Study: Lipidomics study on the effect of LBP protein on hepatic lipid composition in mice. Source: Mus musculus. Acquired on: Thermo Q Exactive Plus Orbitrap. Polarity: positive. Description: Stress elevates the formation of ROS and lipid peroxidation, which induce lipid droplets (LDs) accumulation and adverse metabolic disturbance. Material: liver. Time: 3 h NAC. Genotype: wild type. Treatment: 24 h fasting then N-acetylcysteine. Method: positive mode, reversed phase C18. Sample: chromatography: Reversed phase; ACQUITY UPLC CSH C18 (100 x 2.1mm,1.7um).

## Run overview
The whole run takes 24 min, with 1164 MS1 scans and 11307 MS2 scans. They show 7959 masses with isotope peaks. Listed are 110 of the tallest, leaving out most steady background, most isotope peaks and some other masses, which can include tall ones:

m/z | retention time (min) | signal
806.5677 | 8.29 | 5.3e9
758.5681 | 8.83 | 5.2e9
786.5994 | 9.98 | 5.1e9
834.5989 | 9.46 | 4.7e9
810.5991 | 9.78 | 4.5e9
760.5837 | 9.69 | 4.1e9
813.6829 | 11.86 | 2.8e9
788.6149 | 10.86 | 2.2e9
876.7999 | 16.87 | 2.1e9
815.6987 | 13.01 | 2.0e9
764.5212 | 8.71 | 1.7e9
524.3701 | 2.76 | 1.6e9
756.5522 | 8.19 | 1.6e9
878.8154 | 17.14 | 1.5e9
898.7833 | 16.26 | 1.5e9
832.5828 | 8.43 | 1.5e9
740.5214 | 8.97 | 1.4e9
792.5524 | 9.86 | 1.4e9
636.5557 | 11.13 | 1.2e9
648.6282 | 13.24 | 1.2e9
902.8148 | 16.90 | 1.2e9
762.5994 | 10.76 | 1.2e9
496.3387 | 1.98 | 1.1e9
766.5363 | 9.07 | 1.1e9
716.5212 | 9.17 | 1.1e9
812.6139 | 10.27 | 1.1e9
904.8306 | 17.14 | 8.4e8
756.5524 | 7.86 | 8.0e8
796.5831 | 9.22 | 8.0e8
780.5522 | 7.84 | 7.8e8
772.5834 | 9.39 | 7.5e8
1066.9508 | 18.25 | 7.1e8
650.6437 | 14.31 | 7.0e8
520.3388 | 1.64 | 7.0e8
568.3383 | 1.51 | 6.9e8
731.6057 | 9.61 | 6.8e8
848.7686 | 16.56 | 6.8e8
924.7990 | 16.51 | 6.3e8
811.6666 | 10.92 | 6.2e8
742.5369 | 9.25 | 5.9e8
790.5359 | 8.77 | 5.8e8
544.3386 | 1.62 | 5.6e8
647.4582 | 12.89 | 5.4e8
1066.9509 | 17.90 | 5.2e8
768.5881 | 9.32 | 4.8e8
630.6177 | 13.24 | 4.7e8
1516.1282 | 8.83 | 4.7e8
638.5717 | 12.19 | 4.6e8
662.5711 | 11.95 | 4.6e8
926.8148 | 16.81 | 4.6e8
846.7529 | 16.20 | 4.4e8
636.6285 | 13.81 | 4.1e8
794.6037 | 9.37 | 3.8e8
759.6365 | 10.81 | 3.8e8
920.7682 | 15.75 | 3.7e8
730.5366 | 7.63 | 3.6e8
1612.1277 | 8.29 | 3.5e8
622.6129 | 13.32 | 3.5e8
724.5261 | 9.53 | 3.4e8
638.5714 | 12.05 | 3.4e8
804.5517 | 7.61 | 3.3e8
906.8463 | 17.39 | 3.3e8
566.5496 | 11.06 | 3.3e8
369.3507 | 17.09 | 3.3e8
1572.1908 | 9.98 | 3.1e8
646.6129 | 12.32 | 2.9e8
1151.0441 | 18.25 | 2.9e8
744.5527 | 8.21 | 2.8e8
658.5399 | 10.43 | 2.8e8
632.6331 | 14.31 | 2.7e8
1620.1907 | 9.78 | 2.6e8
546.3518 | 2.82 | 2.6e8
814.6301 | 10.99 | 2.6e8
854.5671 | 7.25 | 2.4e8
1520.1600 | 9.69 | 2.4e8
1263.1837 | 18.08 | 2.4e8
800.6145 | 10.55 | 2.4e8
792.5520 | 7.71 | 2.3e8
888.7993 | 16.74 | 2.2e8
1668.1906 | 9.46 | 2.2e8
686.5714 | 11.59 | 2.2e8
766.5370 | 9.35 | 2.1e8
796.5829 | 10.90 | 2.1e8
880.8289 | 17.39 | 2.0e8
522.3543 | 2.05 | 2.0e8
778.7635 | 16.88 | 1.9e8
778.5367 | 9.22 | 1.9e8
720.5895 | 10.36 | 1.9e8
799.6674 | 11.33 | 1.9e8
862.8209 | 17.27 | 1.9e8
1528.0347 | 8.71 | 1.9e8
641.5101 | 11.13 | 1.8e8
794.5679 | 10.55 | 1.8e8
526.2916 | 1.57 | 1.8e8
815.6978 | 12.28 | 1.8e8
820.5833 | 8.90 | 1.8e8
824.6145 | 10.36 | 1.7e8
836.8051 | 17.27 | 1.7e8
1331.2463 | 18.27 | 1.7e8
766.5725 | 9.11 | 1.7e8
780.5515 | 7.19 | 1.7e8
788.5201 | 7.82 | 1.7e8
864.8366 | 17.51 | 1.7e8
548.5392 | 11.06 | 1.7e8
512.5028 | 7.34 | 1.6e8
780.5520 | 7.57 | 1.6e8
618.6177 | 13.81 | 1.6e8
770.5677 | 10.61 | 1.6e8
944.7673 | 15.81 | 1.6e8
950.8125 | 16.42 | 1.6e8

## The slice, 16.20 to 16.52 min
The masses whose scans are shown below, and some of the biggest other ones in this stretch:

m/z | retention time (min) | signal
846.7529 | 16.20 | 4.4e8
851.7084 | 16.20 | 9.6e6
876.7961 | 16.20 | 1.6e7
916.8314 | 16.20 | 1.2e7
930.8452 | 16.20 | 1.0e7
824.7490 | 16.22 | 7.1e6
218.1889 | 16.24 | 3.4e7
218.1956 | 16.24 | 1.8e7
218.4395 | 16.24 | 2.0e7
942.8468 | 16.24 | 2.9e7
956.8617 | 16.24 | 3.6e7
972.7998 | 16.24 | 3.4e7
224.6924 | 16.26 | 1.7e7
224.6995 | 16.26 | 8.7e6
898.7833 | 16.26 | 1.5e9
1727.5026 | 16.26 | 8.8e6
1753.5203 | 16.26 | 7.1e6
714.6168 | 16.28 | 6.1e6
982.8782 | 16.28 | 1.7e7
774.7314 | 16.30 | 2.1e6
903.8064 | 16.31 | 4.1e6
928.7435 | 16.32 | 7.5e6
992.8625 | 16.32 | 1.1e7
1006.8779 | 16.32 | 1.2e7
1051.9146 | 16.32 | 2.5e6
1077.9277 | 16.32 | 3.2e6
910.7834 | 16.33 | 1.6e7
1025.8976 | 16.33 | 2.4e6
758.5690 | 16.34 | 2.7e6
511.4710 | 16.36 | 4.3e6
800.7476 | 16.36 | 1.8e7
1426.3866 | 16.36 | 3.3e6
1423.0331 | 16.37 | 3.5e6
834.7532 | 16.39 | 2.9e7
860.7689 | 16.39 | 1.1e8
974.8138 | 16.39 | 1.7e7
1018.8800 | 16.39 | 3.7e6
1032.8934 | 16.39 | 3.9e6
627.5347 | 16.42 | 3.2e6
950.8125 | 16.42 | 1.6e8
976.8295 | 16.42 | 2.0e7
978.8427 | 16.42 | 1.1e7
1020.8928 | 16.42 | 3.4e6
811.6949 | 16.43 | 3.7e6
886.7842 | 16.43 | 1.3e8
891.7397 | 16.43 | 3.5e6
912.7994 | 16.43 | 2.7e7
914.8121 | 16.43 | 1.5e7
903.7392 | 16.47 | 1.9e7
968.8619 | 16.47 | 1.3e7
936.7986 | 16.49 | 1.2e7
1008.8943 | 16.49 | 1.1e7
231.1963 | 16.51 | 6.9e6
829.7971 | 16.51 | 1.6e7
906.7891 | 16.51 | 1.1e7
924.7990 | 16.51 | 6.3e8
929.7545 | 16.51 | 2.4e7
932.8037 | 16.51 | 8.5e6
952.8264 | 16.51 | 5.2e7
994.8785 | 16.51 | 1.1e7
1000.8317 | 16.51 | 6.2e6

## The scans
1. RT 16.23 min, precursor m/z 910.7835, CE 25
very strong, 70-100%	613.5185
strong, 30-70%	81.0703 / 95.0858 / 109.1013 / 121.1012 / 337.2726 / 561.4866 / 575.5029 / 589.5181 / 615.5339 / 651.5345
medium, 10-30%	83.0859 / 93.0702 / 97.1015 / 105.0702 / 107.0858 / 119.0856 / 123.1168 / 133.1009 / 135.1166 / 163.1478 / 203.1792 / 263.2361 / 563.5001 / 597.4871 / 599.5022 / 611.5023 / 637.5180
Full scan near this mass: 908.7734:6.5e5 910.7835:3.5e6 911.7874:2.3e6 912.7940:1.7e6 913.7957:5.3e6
[M+NH4]+ of TG 55:6, C58H100O6 (rule-based lipid annotation).
Peaks:
  651.5345: C43H71O4+
  637.5180: C42H69O4+
  615.5339: C40H71O4+
  613.5185: C40H69O4+
  611.5023: C40H67O4+
  599.5022: C39H67O4+
  597.4871: C39H65O4+
  589.5181: C38H69O4+
  575.5029: C37H67O4+
  561.4866: C36H65O4+
  203.1792: C15H23+
  163.1478: C12H19+
  135.1166: C10H15+
  133.1009: C10H13+
  123.1168: C9H15+
  121.1012: C9H13+
  119.0856: C9H11+
  109.1013: C8H13+
  107.0858: C8H11+
  105.0702: C8H9+
  97.1015: C7H13+
  95.0858: C7H11+
  93.0702: C7H9+
  83.0859: C6H11+
  81.0703: C6H9+

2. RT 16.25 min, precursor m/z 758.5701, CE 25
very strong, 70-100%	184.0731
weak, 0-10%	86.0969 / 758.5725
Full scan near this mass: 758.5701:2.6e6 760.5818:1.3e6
PC 34:2, C42H80NO8P, [M+H]+; phosphatidylcholine by its class-specific fragments.
Peaks:
  758.5725: C42H81NO8P+ precursor
  184.0731: C5H15NO4P+

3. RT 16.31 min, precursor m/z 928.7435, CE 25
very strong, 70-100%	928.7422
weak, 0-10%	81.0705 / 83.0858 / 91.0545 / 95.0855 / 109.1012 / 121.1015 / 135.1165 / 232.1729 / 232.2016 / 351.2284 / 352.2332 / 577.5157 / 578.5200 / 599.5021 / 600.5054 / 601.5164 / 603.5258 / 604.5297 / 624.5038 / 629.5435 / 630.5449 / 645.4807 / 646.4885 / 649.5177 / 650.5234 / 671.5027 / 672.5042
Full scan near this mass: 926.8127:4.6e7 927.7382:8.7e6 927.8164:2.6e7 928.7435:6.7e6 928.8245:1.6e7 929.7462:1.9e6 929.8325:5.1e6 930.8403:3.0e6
Ion formula C59H100NaO6+; adduct and structure open. What was isolated is the M+1 isotope of that ion. The spectrum may be mixed.

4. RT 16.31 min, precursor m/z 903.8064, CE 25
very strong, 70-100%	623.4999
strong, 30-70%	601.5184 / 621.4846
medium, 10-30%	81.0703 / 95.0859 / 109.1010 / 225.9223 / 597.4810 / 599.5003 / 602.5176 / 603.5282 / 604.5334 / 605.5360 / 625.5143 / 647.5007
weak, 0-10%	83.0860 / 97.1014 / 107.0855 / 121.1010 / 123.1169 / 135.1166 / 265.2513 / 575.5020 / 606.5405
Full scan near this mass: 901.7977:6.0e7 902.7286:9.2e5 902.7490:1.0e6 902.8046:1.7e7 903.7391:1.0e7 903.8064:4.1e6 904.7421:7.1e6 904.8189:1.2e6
Best ion formula, uncertain: C56H107N2O6+. Another ion of the same compound would help confirm this. The spectrum may be mixed.
Peaks:
  625.5143: C36H69N2O6+
  623.4999: C36H67N2O6+
  621.4846: C36H65N2O6+
  604.5334: C38H70NO4+
  602.5176: C38H68NO4+
  599.5003: C34H67N2O6+
  135.1166: C10H15+
  123.1169: C9H15+
  121.1010: C9H13+
  109.1010: C8H13+
  107.0855: C8H11+
  97.1014: C7H13+
  95.0859: C7H11+
  83.0860: C6H11+
  81.0703: C6H9+

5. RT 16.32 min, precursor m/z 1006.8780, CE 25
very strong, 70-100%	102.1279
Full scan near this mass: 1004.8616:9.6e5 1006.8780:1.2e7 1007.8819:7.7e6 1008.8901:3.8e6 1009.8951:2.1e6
Best ion formula, uncertain: C65H116NO6+.

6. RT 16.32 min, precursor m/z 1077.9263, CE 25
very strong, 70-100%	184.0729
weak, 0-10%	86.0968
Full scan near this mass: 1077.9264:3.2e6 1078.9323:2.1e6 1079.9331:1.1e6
Best ion formula, uncertain: C65H126N2O7P+.
Peaks:
  184.0729: C5H15NO4P+
  86.0968: C5H12N+

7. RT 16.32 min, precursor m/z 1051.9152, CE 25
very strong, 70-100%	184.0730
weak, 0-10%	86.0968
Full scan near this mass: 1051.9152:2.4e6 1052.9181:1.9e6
C63H124N2O7P+; most likely C63H120NO7P as [M+NH4]+. No structure assigned.
Peaks:
  184.0730: C5H15NO4P+
  86.0968: C5H12N+
Candidates for C63H123N2O7P [M+H]+, with the chance of each:
  6% CCCCCCCCC=CCCCCCCCCCCCCCC(=O)OC(C=CCCCCCCCCCCCCC)C(COP(=O)([O-])OCC[N+](C)(C)C)NC(=O)CCCCCCCCCCCCCCC
  4% CCCCCCCCC=CCCCCCCCCCCCC(=O)OC(C=CCCCCCCCCCCCCC)C(COP(=O)([O-])OCC[N+](C)(C)C)NC(=O)CCCCCCCCCCCCCCCCC
  90% not listed

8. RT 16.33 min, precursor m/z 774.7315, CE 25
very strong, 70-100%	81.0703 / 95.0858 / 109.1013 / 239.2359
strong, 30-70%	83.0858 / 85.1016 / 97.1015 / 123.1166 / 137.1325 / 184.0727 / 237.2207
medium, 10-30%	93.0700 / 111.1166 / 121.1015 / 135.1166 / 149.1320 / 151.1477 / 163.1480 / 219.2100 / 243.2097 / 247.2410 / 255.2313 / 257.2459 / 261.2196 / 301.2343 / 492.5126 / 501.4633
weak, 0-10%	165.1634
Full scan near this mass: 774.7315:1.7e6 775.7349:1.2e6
By mass alone: 165.1634 C12H21+, 163.1480 C12H19+, 151.1477 C11H19+, 149.1320 C11H17+, 137.1325 C10H17+, 135.1166 C10H15+, 123.1166 C9H15+, 121.1015 C9H13+, 111.1166 C8H15+, 109.1013 C8H13+, 97.1015 C7H13+, 95.0858 C7H11+, 93.0700 C7H9+, 85.1016 C6H13+, 83.0858 C6H11+, 81.0703 C6H9+. Formula: undetermined. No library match.

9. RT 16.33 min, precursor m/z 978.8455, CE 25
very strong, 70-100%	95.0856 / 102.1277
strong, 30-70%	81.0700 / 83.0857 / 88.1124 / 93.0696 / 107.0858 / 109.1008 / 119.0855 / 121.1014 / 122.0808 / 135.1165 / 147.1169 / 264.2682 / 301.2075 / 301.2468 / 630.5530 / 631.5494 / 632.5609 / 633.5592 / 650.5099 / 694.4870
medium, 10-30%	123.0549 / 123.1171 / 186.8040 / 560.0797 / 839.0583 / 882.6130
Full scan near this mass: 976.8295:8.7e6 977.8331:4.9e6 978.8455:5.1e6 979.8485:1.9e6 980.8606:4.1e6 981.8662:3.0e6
Best ion formula, uncertain: C61H113NNaO6+. Another ion of the same compound would help confirm this.
Peaks:
  633.5592: C42H74NaO2+
  264.2682: C18H34N+
  147.1169: C11H15+
  135.1165: C10H15+
  123.1171: C9H15+
  122.0808: C4H12NO3+
  121.1014: C9H13+
  119.0855: C9H11+
  109.1008: C8H13+
  107.0858: C8H11+
  102.1277: C6H16N+
  95.0856: C7H11+
  93.0696: C7H9+
  88.1124: C5H14N+
  83.0857: C6H11+
  81.0700: C6H9+

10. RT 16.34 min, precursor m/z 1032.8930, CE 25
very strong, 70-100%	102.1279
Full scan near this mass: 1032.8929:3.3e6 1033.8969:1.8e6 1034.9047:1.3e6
Best ion formula, uncertain: C67H118NO6+. Likely class: Glycerolipids.

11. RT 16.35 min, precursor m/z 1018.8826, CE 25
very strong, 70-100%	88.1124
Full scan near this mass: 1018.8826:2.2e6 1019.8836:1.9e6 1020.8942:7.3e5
Best ion formula, uncertain: C66H116NO6+.

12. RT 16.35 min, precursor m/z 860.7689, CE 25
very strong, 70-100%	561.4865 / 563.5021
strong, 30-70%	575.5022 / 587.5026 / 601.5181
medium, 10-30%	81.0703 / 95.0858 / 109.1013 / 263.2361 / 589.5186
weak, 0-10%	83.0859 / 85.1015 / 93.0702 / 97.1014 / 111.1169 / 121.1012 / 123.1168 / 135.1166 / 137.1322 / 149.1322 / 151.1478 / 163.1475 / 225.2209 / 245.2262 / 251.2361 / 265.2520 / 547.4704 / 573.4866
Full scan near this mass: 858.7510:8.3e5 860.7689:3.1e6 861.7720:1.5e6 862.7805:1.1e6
[M+NH4]+ of TG 51:3, C54H98O6 (rule-based lipid annotation).
Peaks:
  601.5181: C39H69O4+
  589.5186: C38H69O4+
  587.5026: C38H67O4+
  575.5022: C37H67O4+
  573.4866: C37H65O4+
  563.5021: C36H67O4+
  561.4865: C36H65O4+
  265.2520: C18H33O+
  149.1322: C11H17+
  137.1322: C10H17+
  135.1166: C10H15+
  123.1168: C9H15+
  121.1012: C9H13+
  111.1169: C8H15+
  109.1013: C8H13+
  97.1014: C7H13+
  95.0858: C7H11+
  83.0859: C6H11+
  81.0703: C6H9+

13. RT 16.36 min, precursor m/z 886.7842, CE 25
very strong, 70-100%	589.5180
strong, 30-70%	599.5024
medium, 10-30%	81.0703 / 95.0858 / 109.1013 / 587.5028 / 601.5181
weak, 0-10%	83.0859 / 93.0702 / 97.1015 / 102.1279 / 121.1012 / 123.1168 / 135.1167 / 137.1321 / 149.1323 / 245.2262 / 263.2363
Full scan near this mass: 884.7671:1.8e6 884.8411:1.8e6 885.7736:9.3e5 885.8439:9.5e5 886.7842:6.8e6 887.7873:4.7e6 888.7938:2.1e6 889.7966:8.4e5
[M+NH4]+ of TG 53:4, C56H100O6 (rule-based lipid annotation).
Peaks:
  601.5181: C39H69O4+
  599.5024: C39H67O4+
  589.5180: C38H69O4+
  587.5028: C38H67O4+
  263.2363: C18H31O+
  135.1167: C10H15+
  123.1168: C9H15+
  121.1012: C9H13+
  109.1013: C8H13+
  97.1015: C7H13+
  95.0858: C7H11+
  83.0859: C6H11+
  81.0703: C6H9+

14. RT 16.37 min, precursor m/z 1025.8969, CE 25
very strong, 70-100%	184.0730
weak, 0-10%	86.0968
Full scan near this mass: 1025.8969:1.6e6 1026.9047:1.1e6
Tentatively CCCCCCCCCCCCC=CC(OC(=O)CCCCCCCCCCCCCCCCCCCCC)C(COP(=O)(O)OCC[N+](C)(C)C)NC(=O)CCCCCCCCCCCCCCCC or a related isomer (C61H121N2O7P, [M+H]+). Likely class: Organonitrogen compounds.
Peaks:
  184.0730: C5H15NO4P+
  86.0968: C5H12N+

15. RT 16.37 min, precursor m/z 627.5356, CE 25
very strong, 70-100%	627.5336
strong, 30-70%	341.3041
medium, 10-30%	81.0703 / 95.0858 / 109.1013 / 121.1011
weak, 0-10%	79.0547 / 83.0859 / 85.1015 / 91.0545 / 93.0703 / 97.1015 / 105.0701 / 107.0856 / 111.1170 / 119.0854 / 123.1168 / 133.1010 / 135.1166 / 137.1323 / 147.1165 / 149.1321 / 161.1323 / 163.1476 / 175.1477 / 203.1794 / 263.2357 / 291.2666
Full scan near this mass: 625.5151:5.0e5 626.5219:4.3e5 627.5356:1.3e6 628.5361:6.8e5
C41H71O4+; most likely C41H72O5 as [M+H-H2O]+. No structure assigned. Likely class: Glycerolipids.
Peaks:
  627.5336: C41H71O4+ precursor
  341.3041: C21H41O3+
  203.1794: C15H23+
  175.1477: C13H19+
  163.1476: C12H19+
  161.1323: C12H17+
  149.1321: C11H17+
  147.1165: C11H15+
  137.1323: C10H17+
  135.1166: C10H15+
  133.1010: C10H13+
  123.1168: C9H15+
  121.1011: C9H13+
  119.0854: C9H11+
  111.1170: C8H15+
  109.1013: C8H13+
  107.0856: C8H11+
  105.0701: C8H9+
  97.1015: C7H13+
  95.0858: C7H11+
  93.0703: C7H9+
  91.0545: C7H7+
  85.1015: C6H13+
  83.0859: C6H11+
  81.0703: C6H9+
  79.0547: C6H7+

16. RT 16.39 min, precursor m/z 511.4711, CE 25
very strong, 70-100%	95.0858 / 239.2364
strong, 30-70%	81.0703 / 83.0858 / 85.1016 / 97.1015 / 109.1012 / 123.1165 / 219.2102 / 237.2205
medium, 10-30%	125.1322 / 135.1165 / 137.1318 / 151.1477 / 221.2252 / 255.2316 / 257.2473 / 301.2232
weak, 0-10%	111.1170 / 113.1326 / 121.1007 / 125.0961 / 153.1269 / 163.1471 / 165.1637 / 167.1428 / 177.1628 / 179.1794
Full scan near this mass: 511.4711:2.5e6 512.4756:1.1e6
Ion formula C32H63O4+; adduct and structure open.
Peaks:
  257.2473: C16H33O2+
  255.2316: C16H31O2+
  239.2364: C16H31O+
  219.2102: C16H27+
  179.1794: C13H23+
  167.1428: C11H19O+
  165.1637: C12H21+
  153.1269: C10H17O+
  151.1477: C11H19+
  137.1318: C10H17+
  135.1165: C10H15+
  125.1322: C9H17+
  125.0961: C8H13O+
  123.1165: C9H15+
  121.1007: C9H13+
  113.1326: C8H17+
  111.1170: C8H15+
  109.1012: C8H13+
  97.1015: C7H13+
  95.0858: C7H11+
  85.1016: C6H13+
  83.0858: C6H11+
  81.0703: C6H9+

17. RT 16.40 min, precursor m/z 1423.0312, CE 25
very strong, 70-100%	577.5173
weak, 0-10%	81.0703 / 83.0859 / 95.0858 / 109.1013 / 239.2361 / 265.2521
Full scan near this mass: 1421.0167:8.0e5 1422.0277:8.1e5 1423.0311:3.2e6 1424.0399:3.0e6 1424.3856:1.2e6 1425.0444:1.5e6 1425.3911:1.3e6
Ion formula C77H150NO17P2+; adduct and structure open. Some main peaks are unassigned, so the spectrum may be mixed.

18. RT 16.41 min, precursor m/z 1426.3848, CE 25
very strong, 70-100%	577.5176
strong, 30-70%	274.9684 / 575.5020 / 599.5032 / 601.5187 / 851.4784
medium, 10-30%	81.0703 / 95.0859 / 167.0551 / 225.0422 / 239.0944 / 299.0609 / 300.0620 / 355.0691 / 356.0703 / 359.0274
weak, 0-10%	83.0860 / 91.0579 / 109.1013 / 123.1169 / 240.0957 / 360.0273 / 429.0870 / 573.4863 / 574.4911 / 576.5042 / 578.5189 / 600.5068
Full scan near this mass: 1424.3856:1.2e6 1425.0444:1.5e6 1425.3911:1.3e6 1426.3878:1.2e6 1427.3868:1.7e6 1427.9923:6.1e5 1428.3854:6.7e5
By mass alone: 123.1169 C9H15+, 109.1013 C8H13+, 95.0859 C7H11+, 83.0860 C6H11+, 81.0703 C6H9+. Formula: undetermined. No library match.

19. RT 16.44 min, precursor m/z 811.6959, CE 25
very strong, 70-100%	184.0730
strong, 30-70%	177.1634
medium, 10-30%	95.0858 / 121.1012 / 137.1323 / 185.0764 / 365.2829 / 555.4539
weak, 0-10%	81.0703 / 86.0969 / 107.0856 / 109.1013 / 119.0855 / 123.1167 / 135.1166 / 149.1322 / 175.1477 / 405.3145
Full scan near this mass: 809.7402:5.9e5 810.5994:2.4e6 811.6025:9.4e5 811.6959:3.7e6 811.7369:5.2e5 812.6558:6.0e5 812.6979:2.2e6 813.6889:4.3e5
By mass alone: 137.1323 C10H17+, 121.1012 C9H13+, 109.1013 C8H13+, 107.0856 C8H11+, 95.0858 C7H11+. Formula: undetermined. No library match.

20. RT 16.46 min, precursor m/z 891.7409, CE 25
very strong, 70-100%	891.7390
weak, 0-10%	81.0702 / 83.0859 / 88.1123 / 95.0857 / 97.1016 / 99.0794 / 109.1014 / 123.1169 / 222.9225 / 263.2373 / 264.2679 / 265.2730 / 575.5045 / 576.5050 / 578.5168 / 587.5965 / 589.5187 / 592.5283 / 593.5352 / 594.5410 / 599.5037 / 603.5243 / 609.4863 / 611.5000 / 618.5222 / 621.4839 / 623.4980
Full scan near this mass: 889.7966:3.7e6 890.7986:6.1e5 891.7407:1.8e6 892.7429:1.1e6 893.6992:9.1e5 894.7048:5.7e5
Appears at about the same time as scan 13, and together they fit one molecule, C56H100O6, as [M+NH4]+ there and [M+Na]+ here. That would make the ion C56H100NaO6+.
Peaks:
  891.7390: C56H100NaO6+ precursor
  621.4839: C39H66NaO4+
  611.5000: C38H68NaO4+
  263.2373: C18H31O+
  123.1169: C9H15+
  109.1014: C8H13+
  97.1016: C7H13+
  95.0857: C7H11+
  83.0859: C6H11+
  81.0702: C6H9+

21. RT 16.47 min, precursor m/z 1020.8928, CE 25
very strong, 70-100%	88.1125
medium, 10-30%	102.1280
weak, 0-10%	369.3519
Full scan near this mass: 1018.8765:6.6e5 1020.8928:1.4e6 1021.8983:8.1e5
By mass alone: 102.1280 C6H16N+, 88.1125 C5H14N+. Formula: undetermined. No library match.

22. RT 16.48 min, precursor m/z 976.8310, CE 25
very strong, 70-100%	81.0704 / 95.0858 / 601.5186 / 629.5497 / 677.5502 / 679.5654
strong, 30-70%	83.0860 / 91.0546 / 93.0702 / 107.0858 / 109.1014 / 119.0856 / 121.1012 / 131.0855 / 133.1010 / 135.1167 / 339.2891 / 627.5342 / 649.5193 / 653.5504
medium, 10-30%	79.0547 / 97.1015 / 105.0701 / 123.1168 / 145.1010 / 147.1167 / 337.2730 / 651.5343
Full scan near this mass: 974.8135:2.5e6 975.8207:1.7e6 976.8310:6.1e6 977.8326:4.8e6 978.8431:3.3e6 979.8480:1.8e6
C63H110NO6+; most likely C63H106O6 as [M+NH4]+. No structure assigned. Likely class: Glycerolipids.
Peaks:
  679.5654: C45H75O4+
  677.5502: C45H73O4+
  653.5504: C43H73O4+
  651.5343: C43H71O4+
  649.5193: C43H69O4+
  629.5497: C41H73O4+
  627.5342: C41H71O4+
  601.5186: C39H69O4+
  339.2891: C21H39O3+
  337.2730: C21H37O3+
  147.1167: C11H15+
  145.1010: C11H13+
  135.1167: C10H15+
  133.1010: C10H13+
  131.0855: C10H11+
  123.1168: C9H15+
  121.1012: C9H13+
  119.0856: C9H11+
  109.1014: C8H13+
  107.0858: C8H11+
  105.0701: C8H9+
  97.1015: C7H13+
  95.0858: C7H11+
  93.0702: C7H9+
  91.0546: C7H7+
  83.0860: C6H11+
  81.0704: C6H9+
  79.0547: C6H7+

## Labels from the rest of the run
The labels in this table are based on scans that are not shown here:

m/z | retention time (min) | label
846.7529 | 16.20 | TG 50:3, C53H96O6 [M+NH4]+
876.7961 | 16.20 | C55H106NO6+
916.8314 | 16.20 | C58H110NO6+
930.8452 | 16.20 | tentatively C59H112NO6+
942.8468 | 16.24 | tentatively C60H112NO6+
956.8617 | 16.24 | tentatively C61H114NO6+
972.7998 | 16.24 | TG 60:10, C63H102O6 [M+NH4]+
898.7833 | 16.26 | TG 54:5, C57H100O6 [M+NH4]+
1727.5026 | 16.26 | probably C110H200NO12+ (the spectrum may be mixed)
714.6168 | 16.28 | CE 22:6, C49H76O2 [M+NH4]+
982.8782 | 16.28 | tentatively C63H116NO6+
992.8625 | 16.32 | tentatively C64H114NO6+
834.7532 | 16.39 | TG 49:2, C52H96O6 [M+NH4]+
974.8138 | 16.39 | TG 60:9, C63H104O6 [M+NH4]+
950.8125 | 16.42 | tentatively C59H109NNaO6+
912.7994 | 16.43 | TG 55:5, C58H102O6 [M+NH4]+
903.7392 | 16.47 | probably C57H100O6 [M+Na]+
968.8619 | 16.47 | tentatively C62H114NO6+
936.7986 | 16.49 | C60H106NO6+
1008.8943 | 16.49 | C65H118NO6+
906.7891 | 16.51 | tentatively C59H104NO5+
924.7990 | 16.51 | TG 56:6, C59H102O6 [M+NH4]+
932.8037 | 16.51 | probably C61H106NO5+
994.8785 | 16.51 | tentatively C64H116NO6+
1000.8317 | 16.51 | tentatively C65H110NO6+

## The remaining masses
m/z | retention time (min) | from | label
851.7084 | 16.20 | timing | probably [M+Na]+ of the molecule that gives 846.7529 (TG 50:3)
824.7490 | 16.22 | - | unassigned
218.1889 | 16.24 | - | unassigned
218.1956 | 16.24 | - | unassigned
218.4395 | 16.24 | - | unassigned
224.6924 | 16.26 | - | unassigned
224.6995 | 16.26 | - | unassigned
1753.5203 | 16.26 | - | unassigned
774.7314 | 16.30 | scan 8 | unassigned
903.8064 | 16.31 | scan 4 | tentatively C56H107N2O6+ (the spectrum may be mixed)
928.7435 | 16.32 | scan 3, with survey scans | probably an isotope peak of 927.7388
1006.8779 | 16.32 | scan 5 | tentatively C65H116NO6+
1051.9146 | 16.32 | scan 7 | probably C63H120NO7P [M+NH4]+
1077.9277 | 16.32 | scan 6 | tentatively C65H126N2O7P+
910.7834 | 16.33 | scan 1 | TG 55:6, C58H100O6 [M+NH4]+
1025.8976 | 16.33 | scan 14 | tentatively CCCCCCCCCCCCC=CC(OC(=O)CCCCCCCCCCCCCCCCCCCCC)C(COP(=O)(O)OCC[N+](C)(C)C)NC(=O)CCCCCCCCCCCCCCCC or an isomer, C61H121N2O7P [M+H]+
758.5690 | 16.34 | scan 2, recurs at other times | PC 34:2, C42H80NO8P [M+H]+ (perhaps background, or a peak's tail)
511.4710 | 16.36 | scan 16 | C32H63O4+
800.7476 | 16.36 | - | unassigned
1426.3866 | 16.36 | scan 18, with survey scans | probably an isotope peak of 1425.3875
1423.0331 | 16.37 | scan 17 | probably C77H150NO17P2+ (the spectrum may be mixed)
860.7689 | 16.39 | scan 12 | TG 51:3, C54H98O6 [M+NH4]+
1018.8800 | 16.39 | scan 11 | tentatively C66H116NO6+
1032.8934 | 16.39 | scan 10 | tentatively C67H118NO6+
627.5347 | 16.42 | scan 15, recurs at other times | probably C41H72O5 [M+H-H2O]+ (perhaps background, or a peak's tail)
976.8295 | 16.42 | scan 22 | probably C63H106O6 [M+NH4]+
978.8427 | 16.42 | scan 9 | tentatively C61H113NNaO6+
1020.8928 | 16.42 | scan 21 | unassigned
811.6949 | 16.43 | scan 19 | unassigned
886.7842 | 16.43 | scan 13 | TG 53:4, C56H100O6 [M+NH4]+
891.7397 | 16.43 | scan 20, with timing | probably [M+Na]+ of the molecule that gives 886.7842 (TG 53:4)
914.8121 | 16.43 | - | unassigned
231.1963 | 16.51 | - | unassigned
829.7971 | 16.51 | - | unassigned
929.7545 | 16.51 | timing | probably [M+Na]+ of the molecule that gives 924.7990 (TG 56:6)
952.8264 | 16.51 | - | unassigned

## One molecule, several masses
- At 16.20 min, 2 masses probably come from one molecule, TG 50:3 (C53H96O6): 846.7529 [M+NH4]+ and 851.7084 [M+Na]+.
- At 16.43 min, 2 masses probably come from one molecule, TG 53:4 (C56H100O6): 886.7842 [M+NH4]+ and 891.7397 [M+Na]+.
- At 16.51 min, 2 masses probably come from one molecule, TG 56:6 (C59H102O6): 924.7990 [M+NH4]+ and 929.7545 [M+Na]+.